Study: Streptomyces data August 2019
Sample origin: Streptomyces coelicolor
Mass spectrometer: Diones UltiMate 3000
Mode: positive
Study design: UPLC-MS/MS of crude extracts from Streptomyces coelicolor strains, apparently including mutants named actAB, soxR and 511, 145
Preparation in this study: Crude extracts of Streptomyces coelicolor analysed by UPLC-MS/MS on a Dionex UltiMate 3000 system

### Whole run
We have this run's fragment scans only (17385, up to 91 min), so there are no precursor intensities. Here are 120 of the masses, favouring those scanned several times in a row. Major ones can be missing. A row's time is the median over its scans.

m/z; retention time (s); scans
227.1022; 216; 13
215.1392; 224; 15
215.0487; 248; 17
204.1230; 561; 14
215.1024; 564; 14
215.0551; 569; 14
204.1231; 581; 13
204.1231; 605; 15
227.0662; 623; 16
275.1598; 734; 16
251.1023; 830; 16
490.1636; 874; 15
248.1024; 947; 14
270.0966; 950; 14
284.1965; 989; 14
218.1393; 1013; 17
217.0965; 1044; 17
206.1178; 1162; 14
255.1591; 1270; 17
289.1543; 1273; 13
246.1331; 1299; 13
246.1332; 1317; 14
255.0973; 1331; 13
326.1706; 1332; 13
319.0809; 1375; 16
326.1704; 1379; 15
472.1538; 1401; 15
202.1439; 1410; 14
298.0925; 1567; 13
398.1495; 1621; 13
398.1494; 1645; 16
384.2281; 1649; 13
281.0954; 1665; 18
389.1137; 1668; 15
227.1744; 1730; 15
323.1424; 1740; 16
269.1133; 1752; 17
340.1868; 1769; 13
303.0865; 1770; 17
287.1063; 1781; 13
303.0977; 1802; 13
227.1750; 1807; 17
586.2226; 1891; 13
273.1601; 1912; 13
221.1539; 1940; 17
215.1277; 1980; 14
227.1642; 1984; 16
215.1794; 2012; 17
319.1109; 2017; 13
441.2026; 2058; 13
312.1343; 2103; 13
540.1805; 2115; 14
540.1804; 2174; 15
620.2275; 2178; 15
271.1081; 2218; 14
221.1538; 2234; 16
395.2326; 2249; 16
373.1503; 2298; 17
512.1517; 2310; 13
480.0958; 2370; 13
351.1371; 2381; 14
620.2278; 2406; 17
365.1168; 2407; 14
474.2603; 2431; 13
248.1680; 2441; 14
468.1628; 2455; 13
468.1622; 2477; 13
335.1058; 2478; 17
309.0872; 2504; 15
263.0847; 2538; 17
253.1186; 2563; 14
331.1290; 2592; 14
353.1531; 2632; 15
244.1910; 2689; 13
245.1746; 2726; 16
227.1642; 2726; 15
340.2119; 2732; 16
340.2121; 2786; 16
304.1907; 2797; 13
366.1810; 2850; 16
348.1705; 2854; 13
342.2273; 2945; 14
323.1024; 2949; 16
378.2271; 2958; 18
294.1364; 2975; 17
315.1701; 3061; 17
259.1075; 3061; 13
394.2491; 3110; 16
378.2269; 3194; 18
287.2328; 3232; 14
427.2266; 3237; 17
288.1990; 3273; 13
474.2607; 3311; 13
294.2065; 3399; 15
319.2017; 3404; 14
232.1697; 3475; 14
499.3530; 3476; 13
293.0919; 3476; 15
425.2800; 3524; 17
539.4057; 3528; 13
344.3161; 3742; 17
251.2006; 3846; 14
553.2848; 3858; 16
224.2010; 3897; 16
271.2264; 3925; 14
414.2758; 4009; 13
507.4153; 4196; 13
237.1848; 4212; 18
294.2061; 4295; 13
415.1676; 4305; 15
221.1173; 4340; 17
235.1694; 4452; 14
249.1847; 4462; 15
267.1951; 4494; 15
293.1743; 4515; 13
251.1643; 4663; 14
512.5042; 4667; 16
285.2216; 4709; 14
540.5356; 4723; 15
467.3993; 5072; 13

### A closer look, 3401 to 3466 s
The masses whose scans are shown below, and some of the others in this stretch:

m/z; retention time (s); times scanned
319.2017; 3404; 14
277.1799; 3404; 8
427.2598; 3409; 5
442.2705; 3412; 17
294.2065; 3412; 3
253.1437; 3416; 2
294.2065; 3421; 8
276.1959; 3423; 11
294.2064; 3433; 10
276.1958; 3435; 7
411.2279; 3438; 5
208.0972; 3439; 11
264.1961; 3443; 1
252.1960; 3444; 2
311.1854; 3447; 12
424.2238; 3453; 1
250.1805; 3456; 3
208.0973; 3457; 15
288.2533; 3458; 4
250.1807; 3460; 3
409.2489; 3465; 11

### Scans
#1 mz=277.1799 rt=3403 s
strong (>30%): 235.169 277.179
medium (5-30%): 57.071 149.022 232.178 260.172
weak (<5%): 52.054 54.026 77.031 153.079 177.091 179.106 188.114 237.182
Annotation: Likely formula C17H24O3 ([M+H]+, ion C17H25O3+). Estimated probability 0.87.
Fragment ions: m/z 57.071 C4H9+ | m/z 149.022 C8H5O3+ (loss of C9H20) | m/z 179.106 C11H15O2+ (loss of C6H10O) | m/z 235.169 C15H23O2+ (loss of C2H2O) | m/z 277.179 C17H25O3+ (precursor)
Possible structures for C17H24O3 [M+H]+ (probability): 23% (2,6-ditert-butyl-4-formylphenyl) acetate, CC(=O)Oc1c(C(C)(C)C)cc(C=O)cc1C(C)(C)C | 8% 3,5-Di-tert-butyl-4-hydroxycinnamic acid, (E)-, CC(C)(C)c1cc(C=CC(=O)O)cc(C(C)(C)C)c1O | 5% (3,6-ditert-butyl-2-formylphenyl) acetate, CC(=O)Oc1c(C(C)(C)C)ccc(C(C)(C)C)c1C=O | 64% something else

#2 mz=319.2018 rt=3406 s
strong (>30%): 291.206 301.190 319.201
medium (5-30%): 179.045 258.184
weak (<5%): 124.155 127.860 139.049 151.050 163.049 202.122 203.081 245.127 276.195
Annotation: Likely formula C18H26N2O3 ([M+H]+, ion C18H27N2O3+). Estimated probability 0.74.
Fragment ions: m/z 139.049 C6H7N2O2+ (loss of C12H20O) | m/z 151.050 C7H7N2O2+ (loss of C11H20O) | m/z 163.049 C8H7N2O2+ (loss of C10H20O) | m/z 179.045 C8H7N2O3+ (loss of C10H20) | m/z 202.122 C13H16NO+ (loss of C5H11NO2) | m/z 203.081 C11H11N2O2+ (loss of C7H16O) | m/z 245.127 C14H17N2O2+ (loss of C4H10O) | m/z 258.184 C17H24NO+ (loss of CH3NO2) | m/z 276.195 C17H26NO2+ (loss of HNCO) | m/z 291.206 C17H27N2O2+ (loss of CO) | m/z 301.190 C18H25N2O2+ (loss of H2O) | m/z 319.201 C18H27N2O3+ (precursor)

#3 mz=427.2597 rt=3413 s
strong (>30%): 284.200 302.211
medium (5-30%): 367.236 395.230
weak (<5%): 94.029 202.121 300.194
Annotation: Likely formula C25H34N2O4 ([M+H]+, ion C25H35N2O4+). Estimated probability 0.88.
Fragment ions: m/z 94.029 C5H4NO+ | m/z 284.200 C19H26NO+ (loss of C6H9NO3) | m/z 300.194 C19H26NO2+ (loss of C6H9NO2) | m/z 302.211 C19H28NO2+ (loss of C6H7NO2) | m/z 367.236 C23H31N2O2+ (loss of C2H4O2) | m/z 395.230 C24H31N2O3+ (loss of CH4O)

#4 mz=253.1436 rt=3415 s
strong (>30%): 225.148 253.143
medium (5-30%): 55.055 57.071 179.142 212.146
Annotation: Ion formula probably C14H21O4+. Estimated probability 0.68.
Fragment ions: m/z 55.055 C4H7+ (loss of C10H14O4) | m/z 57.071 C4H9+ (loss of C10H12O4) | m/z 179.142 C12H19O+ (loss of C2H2O3) | m/z 225.148 C13H21O3+ (loss of CO) | m/z 253.143 C14H21O4+ (precursor)

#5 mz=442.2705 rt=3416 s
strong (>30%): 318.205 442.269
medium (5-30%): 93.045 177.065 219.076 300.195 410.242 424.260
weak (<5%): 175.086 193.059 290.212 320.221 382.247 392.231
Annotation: Ion formula probably C25H36N3O4+. A better scan would help confirm this. Estimated probability 0.90.
Fragment ions: m/z 93.045 C5H5N2+ | m/z 175.086 C10H11N2O+ | m/z 177.065 C9H9N2O2+ | m/z 219.076 C11H11N2O3+ | m/z 300.195 C19H26NO2+ (loss of C6H10N2O2) | m/z 318.205 C19H28NO3+ (loss of C6H8N2O) | m/z 320.221 C19H30NO3+ (loss of C6H6N2O) | m/z 392.231 C24H30N3O2+ | m/z 410.242 C24H32N3O3+ (loss of CH4O) | m/z 424.260 C25H34N3O3+ (loss of H2O) | m/z 442.269 C25H36N3O4+ (precursor)

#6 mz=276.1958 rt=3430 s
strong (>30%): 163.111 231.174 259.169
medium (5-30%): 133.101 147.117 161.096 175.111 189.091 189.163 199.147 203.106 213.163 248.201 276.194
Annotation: Ion formula probably C17H26NO2+. Estimated probability 0.56.
Fragment ions: m/z 133.101 C10H13+ (loss of C7H13NO2) | m/z 147.117 C11H15+ (loss of C6H11NO2) | m/z 161.096 C11H13O+ (loss of C6H13NO) | m/z 163.111 C11H15O+ (loss of C6H11NO) | m/z 175.111 C12H15O+ (loss of C5H11NO) | m/z 189.091 C12H13O2+ (loss of C5H13N) | m/z 189.163 C14H21+ (loss of C3H5NO2) | m/z 199.147 C15H19+ (loss of C2H7NO2) | m/z 203.106 C13H15O2+ (loss of C4H11N) | m/z 213.163 C16H21+ (loss of CH5NO2) | m/z 231.174 C16H23O+ (loss of CH3NO) | m/z 248.201 C16H26NO+ (loss of CO) | m/z 259.169 C17H23O2+ (loss of NH3) | m/z 276.194 C17H26NO2+ (precursor)

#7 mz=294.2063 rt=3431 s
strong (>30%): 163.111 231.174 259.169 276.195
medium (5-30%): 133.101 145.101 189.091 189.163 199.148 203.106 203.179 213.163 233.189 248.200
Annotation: The ion is C17H28NO3+. Estimated probability 0.99.
Fragment ions: m/z 133.101 C10H13+ (loss of C7H15NO3) | m/z 145.101 C11H13+ (loss of C6H15NO3) | m/z 163.111 C11H15O+ (loss of C6H13NO2) | m/z 189.163 C14H21+ (loss of C3H7NO3) | m/z 199.148 C15H19+ | m/z 203.179 C15H23+ (loss of C2H5NO3) | m/z 213.163 C16H21+ | m/z 231.174 C16H23O+ (loss of CH5NO2) | m/z 233.189 C16H25O+ (loss of CH3NO2) | m/z 248.200 C16H26NO+ (loss of CH2O2) | m/z 259.169 C17H23O2+ (loss of H2O + NH3) | m/z 276.195 C17H26NO2+ (loss of H2O)

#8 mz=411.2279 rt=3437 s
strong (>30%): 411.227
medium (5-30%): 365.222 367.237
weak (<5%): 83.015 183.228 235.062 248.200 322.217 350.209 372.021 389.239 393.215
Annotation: Ion formula probably C24H31N2O4+. Estimated probability 0.57.
Fragment ions: m/z 248.200 C16H26NO+ (loss of C8H5NO3) | m/z 322.217 C22H28NO+ (loss of C2H3NO3) | m/z 350.209 C23H28NO2+ (loss of CH3NO2) | m/z 365.222 C23H29N2O2+ (loss of CH2O2) | m/z 367.237 C23H31N2O2+ (loss of CO2) | m/z 393.215 C24H29N2O3+ (loss of H2O) | m/z 411.227 C24H31N2O4+ (precursor)

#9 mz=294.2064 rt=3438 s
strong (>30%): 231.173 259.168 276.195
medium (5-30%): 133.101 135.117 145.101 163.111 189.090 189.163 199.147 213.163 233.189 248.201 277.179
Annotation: The ion is C17H28NO3+. Estimated probability 0.99.
Fragment ions: m/z 133.101 C10H13+ (loss of C7H15NO3) | m/z 135.117 C10H15+ (loss of C7H13NO3) | m/z 145.101 C11H13+ (loss of C6H15NO3) | m/z 163.111 C11H15O+ (loss of C6H13NO2) | m/z 189.163 C14H21+ (loss of C3H7NO3) | m/z 199.147 C15H19+ | m/z 213.163 C16H21+ | m/z 231.173 C16H23O+ (loss of CH5NO2) | m/z 233.189 C16H25O+ (loss of CH3NO2) | m/z 248.201 C16H26NO+ (loss of CH2O2) | m/z 259.168 C17H23O2+ (loss of H2O + NH3) | m/z 276.195 C17H26NO2+ (loss of H2O) | m/z 277.179 C17H25O3+ (loss of NH3)

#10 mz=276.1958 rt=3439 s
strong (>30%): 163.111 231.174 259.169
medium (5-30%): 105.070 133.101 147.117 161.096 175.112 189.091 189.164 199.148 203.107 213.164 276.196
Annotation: Ion formula probably C17H26NO2+. Estimated probability 0.56.
Fragment ions: m/z 105.070 C8H9+ (loss of C9H17NO2) | m/z 133.101 C10H13+ (loss of C7H13NO2) | m/z 147.117 C11H15+ (loss of C6H11NO2) | m/z 161.096 C11H13O+ (loss of C6H13NO) | m/z 163.111 C11H15O+ (loss of C6H11NO) | m/z 175.112 C12H15O+ (loss of C5H11NO) | m/z 189.091 C12H13O2+ (loss of C5H13N) | m/z 189.164 C14H21+ (loss of C3H5NO2) | m/z 199.148 C15H19+ (loss of C2H7NO2) | m/z 203.107 C13H15O2+ (loss of C4H11N) | m/z 213.164 C16H21+ (loss of CH5NO2) | m/z 231.174 C16H23O+ (loss of CH3NO) | m/z 259.169 C17H23O2+ (loss of NH3) | m/z 276.196 C17H26NO2+ (precursor)

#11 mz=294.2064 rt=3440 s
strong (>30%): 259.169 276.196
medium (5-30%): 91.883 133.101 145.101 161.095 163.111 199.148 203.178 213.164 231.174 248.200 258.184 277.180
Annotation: The ion is C17H28NO3+. Estimated probability 0.99.
Fragment ions: m/z 133.101 C10H13+ (loss of C7H15NO3) | m/z 145.101 C11H13+ (loss of C6H15NO3) | m/z 161.095 C11H13O+ (loss of C6H15NO2) | m/z 163.111 C11H15O+ (loss of C6H13NO2) | m/z 199.148 C15H19+ | m/z 203.178 C15H23+ (loss of C2H5NO3) | m/z 213.164 C16H21+ | m/z 231.174 C16H23O+ (loss of CH5NO2) | m/z 248.200 C16H26NO+ (loss of CH2O2) | m/z 258.184 C17H24NO+ (loss of 2 H2O) | m/z 259.169 C17H23O2+ (loss of H2O + NH3) | m/z 276.196 C17H26NO2+ (loss of H2O) | m/z 277.180 C17H25O3+ (loss of NH3)

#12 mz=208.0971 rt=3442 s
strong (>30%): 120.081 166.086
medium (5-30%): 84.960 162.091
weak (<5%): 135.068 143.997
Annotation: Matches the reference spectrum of N-acetylphenylalanine. Formula C11H13NO3, ion [M+H]+, structure CC(=O)NC(Cc1ccccc1)C(=O)O.
Fragment ions: m/z 120.081 C8H10N+ phenylalanine immonium | m/z 162.091 C10H12NO+ (loss of CH2O2) | m/z 166.086 C9H12NO2+ (loss of C2H2O)

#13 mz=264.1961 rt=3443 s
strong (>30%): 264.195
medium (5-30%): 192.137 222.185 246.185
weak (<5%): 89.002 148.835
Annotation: Likely formula C16H25NO2 ([M+H]+, ion C16H26NO2+). Estimated probability 0.85.
Fragment ions: m/z 192.137 C12H18NO+ (loss of C4H8O) | m/z 222.185 C14H24NO+ (loss of C2H2O) | m/z 246.185 C16H24NO+ (loss of H2O) | m/z 264.195 C16H26NO2+ (precursor)
Possible structures for C16H25NO2 [M+H]+ (probability): 18% Fawcettimine, CC1CC2CC(=O)C3CCCN4CCCC23C4(O)C1 | 16% Lycodoline, CC1CC2CC(=O)C3CCCN4CCCC2(O)C34C1 | 9% CC1CC2CC(=O)C3CCCN4CCCC2C34C1O | 57% something else

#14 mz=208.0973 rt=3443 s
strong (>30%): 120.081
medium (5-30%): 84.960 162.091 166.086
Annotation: [M+H]+ of N-acetylphenylalanine (C11H13NO3); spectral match. CC(=O)NC(Cc1ccccc1)C(=O)O A positional isomer or stereoisomer could give the same spectrum.
Fragment ions: m/z 120.081 C8H10N+ phenylalanine immonium | m/z 162.091 C10H12NO+ (loss of CH2O2) | m/z 166.086 C9H12NO2+ (loss of C2H2O)

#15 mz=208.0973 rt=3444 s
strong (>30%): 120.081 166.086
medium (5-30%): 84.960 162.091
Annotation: [M+H]+, C11H13NO3, O=C(O)C(Cc1ccccc1)NC(C)=O, N-acetylphenylalanine [level 2] A positional isomer or stereoisomer could give the same spectrum.
Fragment ions: m/z 120.081 C8H10N+ phenylalanine immonium | m/z 162.091 C10H12NO+ (loss of CH2O2) | m/z 166.086 C9H12NO2+ (loss of C2H2O)

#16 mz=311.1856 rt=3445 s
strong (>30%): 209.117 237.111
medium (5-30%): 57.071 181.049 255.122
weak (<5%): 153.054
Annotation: Likely formula C17H26O5 ([M+H]+, ion C17H27O5+). Estimated probability 0.83.
Fragment ions: m/z 57.071 C4H9+ | m/z 181.049 C9H9O4+ (loss of C8H18O) | m/z 209.117 C12H17O3+ (loss of C5H10O2) | m/z 237.111 C13H17O4+ (loss of C4H10O) | m/z 255.122 C13H19O5+ (loss of C4H8)

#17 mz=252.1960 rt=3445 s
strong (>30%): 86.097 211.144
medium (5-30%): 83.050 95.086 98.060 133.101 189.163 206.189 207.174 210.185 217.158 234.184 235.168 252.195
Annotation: The ion is C15H26NO2+. Estimated probability 1.00.
Fragment ions: m/z 83.050 C5H7O+ (loss of C10H19NO) | m/z 86.097 C5H12N+ (loss of C10H14O2) | m/z 95.086 C7H11+ (loss of C8H15NO2) | m/z 98.060 C5H8NO+ (loss of C10H18O) | m/z 133.101 C10H13+ (loss of C5H13NO2) | m/z 189.163 C14H21+ (loss of CH5NO2) | m/z 206.189 C14H24N+ (loss of CH2O2) | m/z 207.174 C14H23O+ (loss of CH3NO) | m/z 210.185 C13H24NO+ (loss of C2H2O) | m/z 217.158 C15H21O+ (loss of H2O + NH3) | m/z 234.184 C15H24NO+ (loss of H2O) | m/z 235.168 C15H23O2+ (loss of NH3) | m/z 252.195 C15H26NO2+ (precursor)

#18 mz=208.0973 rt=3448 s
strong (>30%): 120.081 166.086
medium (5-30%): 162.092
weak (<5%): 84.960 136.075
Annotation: [M+H]+, C11H13NO3, CC(=O)NC(Cc1ccccc1)C(=O)O, N-acetylphenylalanine [level 2].
Fragment ions: m/z 120.081 C8H10N+ phenylalanine immonium | m/z 162.092 C10H12NO+ (loss of CH2O2) | m/z 166.086 C9H12NO2+ (loss of C2H2O)

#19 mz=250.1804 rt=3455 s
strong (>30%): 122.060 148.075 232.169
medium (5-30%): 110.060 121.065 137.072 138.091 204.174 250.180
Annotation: Likely formula C15H23NO2 ([M+H]+, ion C15H24NO2+). Estimated probability 0.93.
Fragment ions: m/z 110.060 C6H8NO+ (loss of C9H16O) | m/z 121.065 C8H9O+ (loss of C7H15NO) | m/z 122.060 C7H8NO+ (loss of C8H16O) | m/z 138.091 C8H12NO+ (loss of C7H12O) | m/z 148.075 C9H10NO+ (loss of C6H14O) | m/z 204.174 C14H22N+ (loss of CH2O2) | m/z 232.169 C15H22NO+ (loss of H2O) | m/z 250.180 C15H24NO2+ (precursor)

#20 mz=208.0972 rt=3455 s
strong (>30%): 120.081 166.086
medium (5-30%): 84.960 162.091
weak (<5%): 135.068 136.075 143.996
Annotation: Level 2: N-acetylphenylalanine | C11H13NO3 | [M+H]+ | CC(=O)NC(Cc1ccccc1)C(=O)O.
Fragment ions: m/z 120.081 C8H10N+ phenylalanine immonium | m/z 162.091 C10H12NO+ (loss of CH2O2) | m/z 166.086 C9H12NO2+ (loss of C2H2O)

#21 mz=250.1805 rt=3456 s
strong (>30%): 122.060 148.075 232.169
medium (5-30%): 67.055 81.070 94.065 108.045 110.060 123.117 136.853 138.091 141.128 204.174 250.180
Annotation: Likely formula C15H23NO2 ([M+H]+, ion C15H24NO2+). Estimated probability 0.94.
Fragment ions: m/z 67.055 C5H7+ (loss of C10H17NO2) | m/z 81.070 C6H9+ (loss of C9H15NO2) | m/z 94.065 C6H8N+ (loss of C9H16O2) | m/z 108.045 C6H6NO+ (loss of C9H18O) | m/z 110.060 C6H8NO+ (loss of C9H16O) | m/z 122.060 C7H8NO+ (loss of C8H16O) | m/z 123.117 C9H15+ (loss of C6H9NO2) | m/z 138.091 C8H12NO+ (loss of C7H12O) | m/z 141.128 C9H17O+ (loss of C6H7NO) | m/z 148.075 C9H10NO+ (loss of C6H14O) | m/z 204.174 C14H22N+ (loss of CH2O2) | m/z 232.169 C15H22NO+ (loss of H2O) | m/z 250.180 C15H24NO2+ (precursor)

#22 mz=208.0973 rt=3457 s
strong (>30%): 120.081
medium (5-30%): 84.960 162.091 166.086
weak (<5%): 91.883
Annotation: Neutral formula C11H13NO3 ([M+H]+); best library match N-acetylphenylalanine, SMILES CC(=O)NC(Cc1ccccc1)C(=O)O.
Fragment ions: m/z 120.081 C8H10N+ phenylalanine immonium | m/z 162.091 C10H12NO+ (loss of CH2O2) | m/z 166.086 C9H12NO2+ (loss of C2H2O)

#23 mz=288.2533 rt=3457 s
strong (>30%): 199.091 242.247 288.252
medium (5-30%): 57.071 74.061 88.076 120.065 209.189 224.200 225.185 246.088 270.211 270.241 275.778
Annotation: Likely formula C16H33NO3 ([M+H]+, ion C16H34NO3+). Estimated probability 0.86.
Fragment ions: m/z 57.071 C4H9+ | m/z 74.061 C3H8NO+ | m/z 88.076 C4H10NO+ | m/z 120.065 C4H10NO3+ (loss of C12H24) | m/z 209.189 C14H25O+ | m/z 224.200 C14H26NO+ | m/z 225.185 C14H25O2+ | m/z 242.247 C15H32NO+ (loss of CH2O2) | m/z 270.241 C16H32NO2+ (loss of H2O) | m/z 288.252 C16H34NO3+ (precursor)
Possible structures for C16H33NO3 [M+H]+ (probability): 38% 2-(dodecylamino)-4-hydroxybutanoic acid, CCCCCCCCCCCCNC(CCO)C(=O)O | 3% 2-[dodecyl(2-hydroxyethyl)amino]acetic acid, CCCCCCCCCCCCN(CCO)CC(=O)O | 59% something else

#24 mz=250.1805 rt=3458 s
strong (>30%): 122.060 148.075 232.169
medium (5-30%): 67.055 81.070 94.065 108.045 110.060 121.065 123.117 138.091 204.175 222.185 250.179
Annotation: Likely formula C15H23NO2 ([M+H]+, ion C15H24NO2+). Estimated probability 0.94.
Fragment ions: m/z 67.055 C5H7+ (loss of C10H17NO2) | m/z 81.070 C6H9+ (loss of C9H15NO2) | m/z 94.065 C6H8N+ (loss of C9H16O2) | m/z 108.045 C6H6NO+ (loss of C9H18O) | m/z 110.060 C6H8NO+ (loss of C9H16O) | m/z 121.065 C8H9O+ (loss of C7H15NO) | m/z 122.060 C7H8NO+ (loss of C8H16O) | m/z 123.117 C9H15+ (loss of C6H9NO2) | m/z 138.091 C8H12NO+ (loss of C7H12O) | m/z 148.075 C9H10NO+ (loss of C6H14O) | m/z 204.175 C14H22N+ (loss of CH2O2) | m/z 222.185 C14H24NO+ (loss of CO) | m/z 232.169 C15H22NO+ (loss of H2O) | m/z 250.179 C15H24NO2+ (precursor)

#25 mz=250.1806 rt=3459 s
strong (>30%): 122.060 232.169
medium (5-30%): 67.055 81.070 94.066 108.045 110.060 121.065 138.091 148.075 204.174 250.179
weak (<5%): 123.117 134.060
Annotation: Likely formula C15H23NO2 ([M+H]+, ion C15H24NO2+). Estimated probability 0.94.
Fragment ions: m/z 67.055 C5H7+ (loss of C10H17NO2) | m/z 81.070 C6H9+ (loss of C9H15NO2) | m/z 94.066 C6H8N+ (loss of C9H16O2) | m/z 108.045 C6H6NO+ (loss of C9H18O) | m/z 110.060 C6H8NO+ (loss of C9H16O) | m/z 121.065 C8H9O+ (loss of C7H15NO) | m/z 122.060 C7H8NO+ (loss of C8H16O) | m/z 123.117 C9H15+ (loss of C6H9NO2) | m/z 134.060 C8H8NO+ (loss of C7H16O) | m/z 138.091 C8H12NO+ (loss of C7H12O) | m/z 148.075 C9H10NO+ (loss of C6H14O) | m/z 204.174 C14H22N+ (loss of CH2O2) | m/z 232.169 C15H22NO+ (loss of H2O) | m/z 250.179 C15H24NO2+ (precursor)

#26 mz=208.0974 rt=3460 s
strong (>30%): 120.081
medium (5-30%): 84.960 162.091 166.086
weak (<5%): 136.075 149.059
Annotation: Neutral formula C11H13NO3 ([M+H]+); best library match N-acetylphenylalanine, SMILES CC(=O)NC(Cc1ccccc1)C(=O)O. A positional isomer or stereoisomer could give the same spectrum.
Fragment ions: m/z 120.081 C8H10N+ phenylalanine immonium | m/z 149.059 C9H9O2+ from *C(Cc1ccccc1)C(=O)O | m/z 162.091 C10H12NO+ (loss of CH2O2) | m/z 166.086 C9H12NO2+ (loss of C2H2O)

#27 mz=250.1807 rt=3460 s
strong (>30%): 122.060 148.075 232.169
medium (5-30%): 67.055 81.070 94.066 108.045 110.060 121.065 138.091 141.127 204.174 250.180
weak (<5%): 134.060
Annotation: Likely formula C15H23NO2 ([M+H]+, ion C15H24NO2+). Estimated probability 0.94.
Fragment ions: m/z 67.055 C5H7+ (loss of C10H17NO2) | m/z 81.070 C6H9+ (loss of C9H15NO2) | m/z 94.066 C6H8N+ (loss of C9H16O2) | m/z 108.045 C6H6NO+ (loss of C9H18O) | m/z 110.060 C6H8NO+ (loss of C9H16O) | m/z 121.065 C8H9O+ (loss of C7H15NO) | m/z 122.060 C7H8NO+ (loss of C8H16O) | m/z 134.060 C8H8NO+ (loss of C7H16O) | m/z 138.091 C8H12NO+ (loss of C7H12O) | m/z 141.127 C9H17O+ (loss of C6H7NO) | m/z 148.075 C9H10NO+ (loss of C6H14O) | m/z 204.174 C14H22N+ (loss of CH2O2) | m/z 232.169 C15H22NO+ (loss of H2O) | m/z 250.180 C15H24NO2+ (precursor)

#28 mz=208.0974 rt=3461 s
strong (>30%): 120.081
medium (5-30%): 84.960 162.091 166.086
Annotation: Level 2: N-acetylphenylalanine | C11H13NO3 | [M+H]+ | CC(=O)NC(Cc1ccccc1)C(=O)O Regioisomers cannot be ruled out by MS2.
Fragment ions: m/z 120.081 C8H10N+ phenylalanine immonium | m/z 162.091 C10H12NO+ (loss of CH2O2) | m/z 166.086 C9H12NO2+ (loss of C2H2O)

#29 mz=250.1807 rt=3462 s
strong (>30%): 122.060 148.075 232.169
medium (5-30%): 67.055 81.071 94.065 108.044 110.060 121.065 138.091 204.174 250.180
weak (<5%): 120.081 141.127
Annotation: Likely formula C15H23NO2 ([M+H]+, ion C15H24NO2+). Estimated probability 0.94.
Fragment ions: m/z 67.055 C5H7+ (loss of C10H17NO2) | m/z 81.071 C6H9+ (loss of C9H15NO2) | m/z 94.065 C6H8N+ (loss of C9H16O2) | m/z 108.044 C6H6NO+ (loss of C9H18O) | m/z 110.060 C6H8NO+ (loss of C9H16O) | m/z 121.065 C8H9O+ (loss of C7H15NO) | m/z 122.060 C7H8NO+ (loss of C8H16O) | m/z 138.091 C8H12NO+ (loss of C7H12O) | m/z 141.127 C9H17O+ (loss of C6H7NO) | m/z 148.075 C9H10NO+ (loss of C6H14O) | m/z 204.174 C14H22N+ (loss of CH2O2) | m/z 232.169 C15H22NO+ (loss of H2O) | m/z 250.180 C15H24NO2+ (precursor)

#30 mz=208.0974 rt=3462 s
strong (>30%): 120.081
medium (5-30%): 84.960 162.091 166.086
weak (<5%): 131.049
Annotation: Neutral formula C11H13NO3 ([M+H]+); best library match N-acetylphenylalanine, SMILES CC(=O)NC(Cc1ccccc1)C(=O)O.
Fragment ions: m/z 120.081 C8H10N+ phenylalanine immonium | m/z 131.049 C9H7O+ (loss of C2H7NO2) | m/z 162.091 C10H12NO+ (loss of CH2O2) | m/z 166.086 C9H12NO2+ (loss of C2H2O)

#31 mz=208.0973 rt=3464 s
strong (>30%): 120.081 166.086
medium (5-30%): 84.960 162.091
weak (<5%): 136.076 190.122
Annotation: Tentatively N-acetylphenylalanine, CC(=O)NC(Cc1ccccc1)C(=O)O (C11H13NO3, [M+H]+). Estimated probability 0.61. Likely class: Carboxylic acids and derivatives.
Fragment ions: m/z 120.081 C8H10N+ (loss of C3H4O3) | m/z 136.076 C8H10NO+ (loss of C3H4O2) | m/z 162.091 C10H12NO+ (loss of CH2O2) | m/z 166.086 C9H12NO2+ (loss of C2H2O)
Possible structures for C11H13NO3 [M+H]+ (probability): 61% N-acetylphenylalanine, CC(=O)NC(Cc1ccccc1)C(=O)O | 39% something else

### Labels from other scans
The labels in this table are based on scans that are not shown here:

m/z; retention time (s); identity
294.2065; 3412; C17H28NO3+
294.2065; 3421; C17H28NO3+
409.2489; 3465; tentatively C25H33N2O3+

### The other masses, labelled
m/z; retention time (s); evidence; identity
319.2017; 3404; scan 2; probably C18H26N2O3 [M+H]+
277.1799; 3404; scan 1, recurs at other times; probably C17H24O3 [M+H]+ (perhaps background, or a peak's tail)
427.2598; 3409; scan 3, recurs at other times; probably C25H34N2O4 [M+H]+ (perhaps background, or a peak's tail)
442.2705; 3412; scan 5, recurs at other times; tentatively C25H36N3O4+ (perhaps background, or a peak's tail)
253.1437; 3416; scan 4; tentatively C14H21O4+
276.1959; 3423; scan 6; tentatively C17H26NO2+
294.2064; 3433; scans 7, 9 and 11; C17H28NO3+
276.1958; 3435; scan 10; tentatively C17H26NO2+
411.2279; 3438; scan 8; tentatively C24H31N2O4+
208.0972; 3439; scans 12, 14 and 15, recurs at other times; putatively N-acetylphenylalanine, C11H13NO3 [M+H]+ (perhaps background, or a peak's tail)
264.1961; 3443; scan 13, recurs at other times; probably C16H25NO2 [M+H]+ (perhaps background, or a peak's tail)
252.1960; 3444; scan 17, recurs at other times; C15H26NO2+ (perhaps background, or a peak's tail)
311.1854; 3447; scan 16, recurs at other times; probably C17H26O5 [M+H]+ (perhaps background, or a peak's tail)
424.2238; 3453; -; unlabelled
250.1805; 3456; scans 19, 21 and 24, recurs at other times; probably C15H23NO2 [M+H]+ (perhaps background, or a peak's tail)
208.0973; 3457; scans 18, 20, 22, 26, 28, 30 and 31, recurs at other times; putatively N-acetylphenylalanine, C11H13NO3 [M+H]+ (perhaps background, or a peak's tail)
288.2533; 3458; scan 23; probably C16H33NO3 [M+H]+
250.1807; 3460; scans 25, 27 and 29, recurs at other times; probably C15H23NO2 [M+H]+ (perhaps background, or a peak's tail)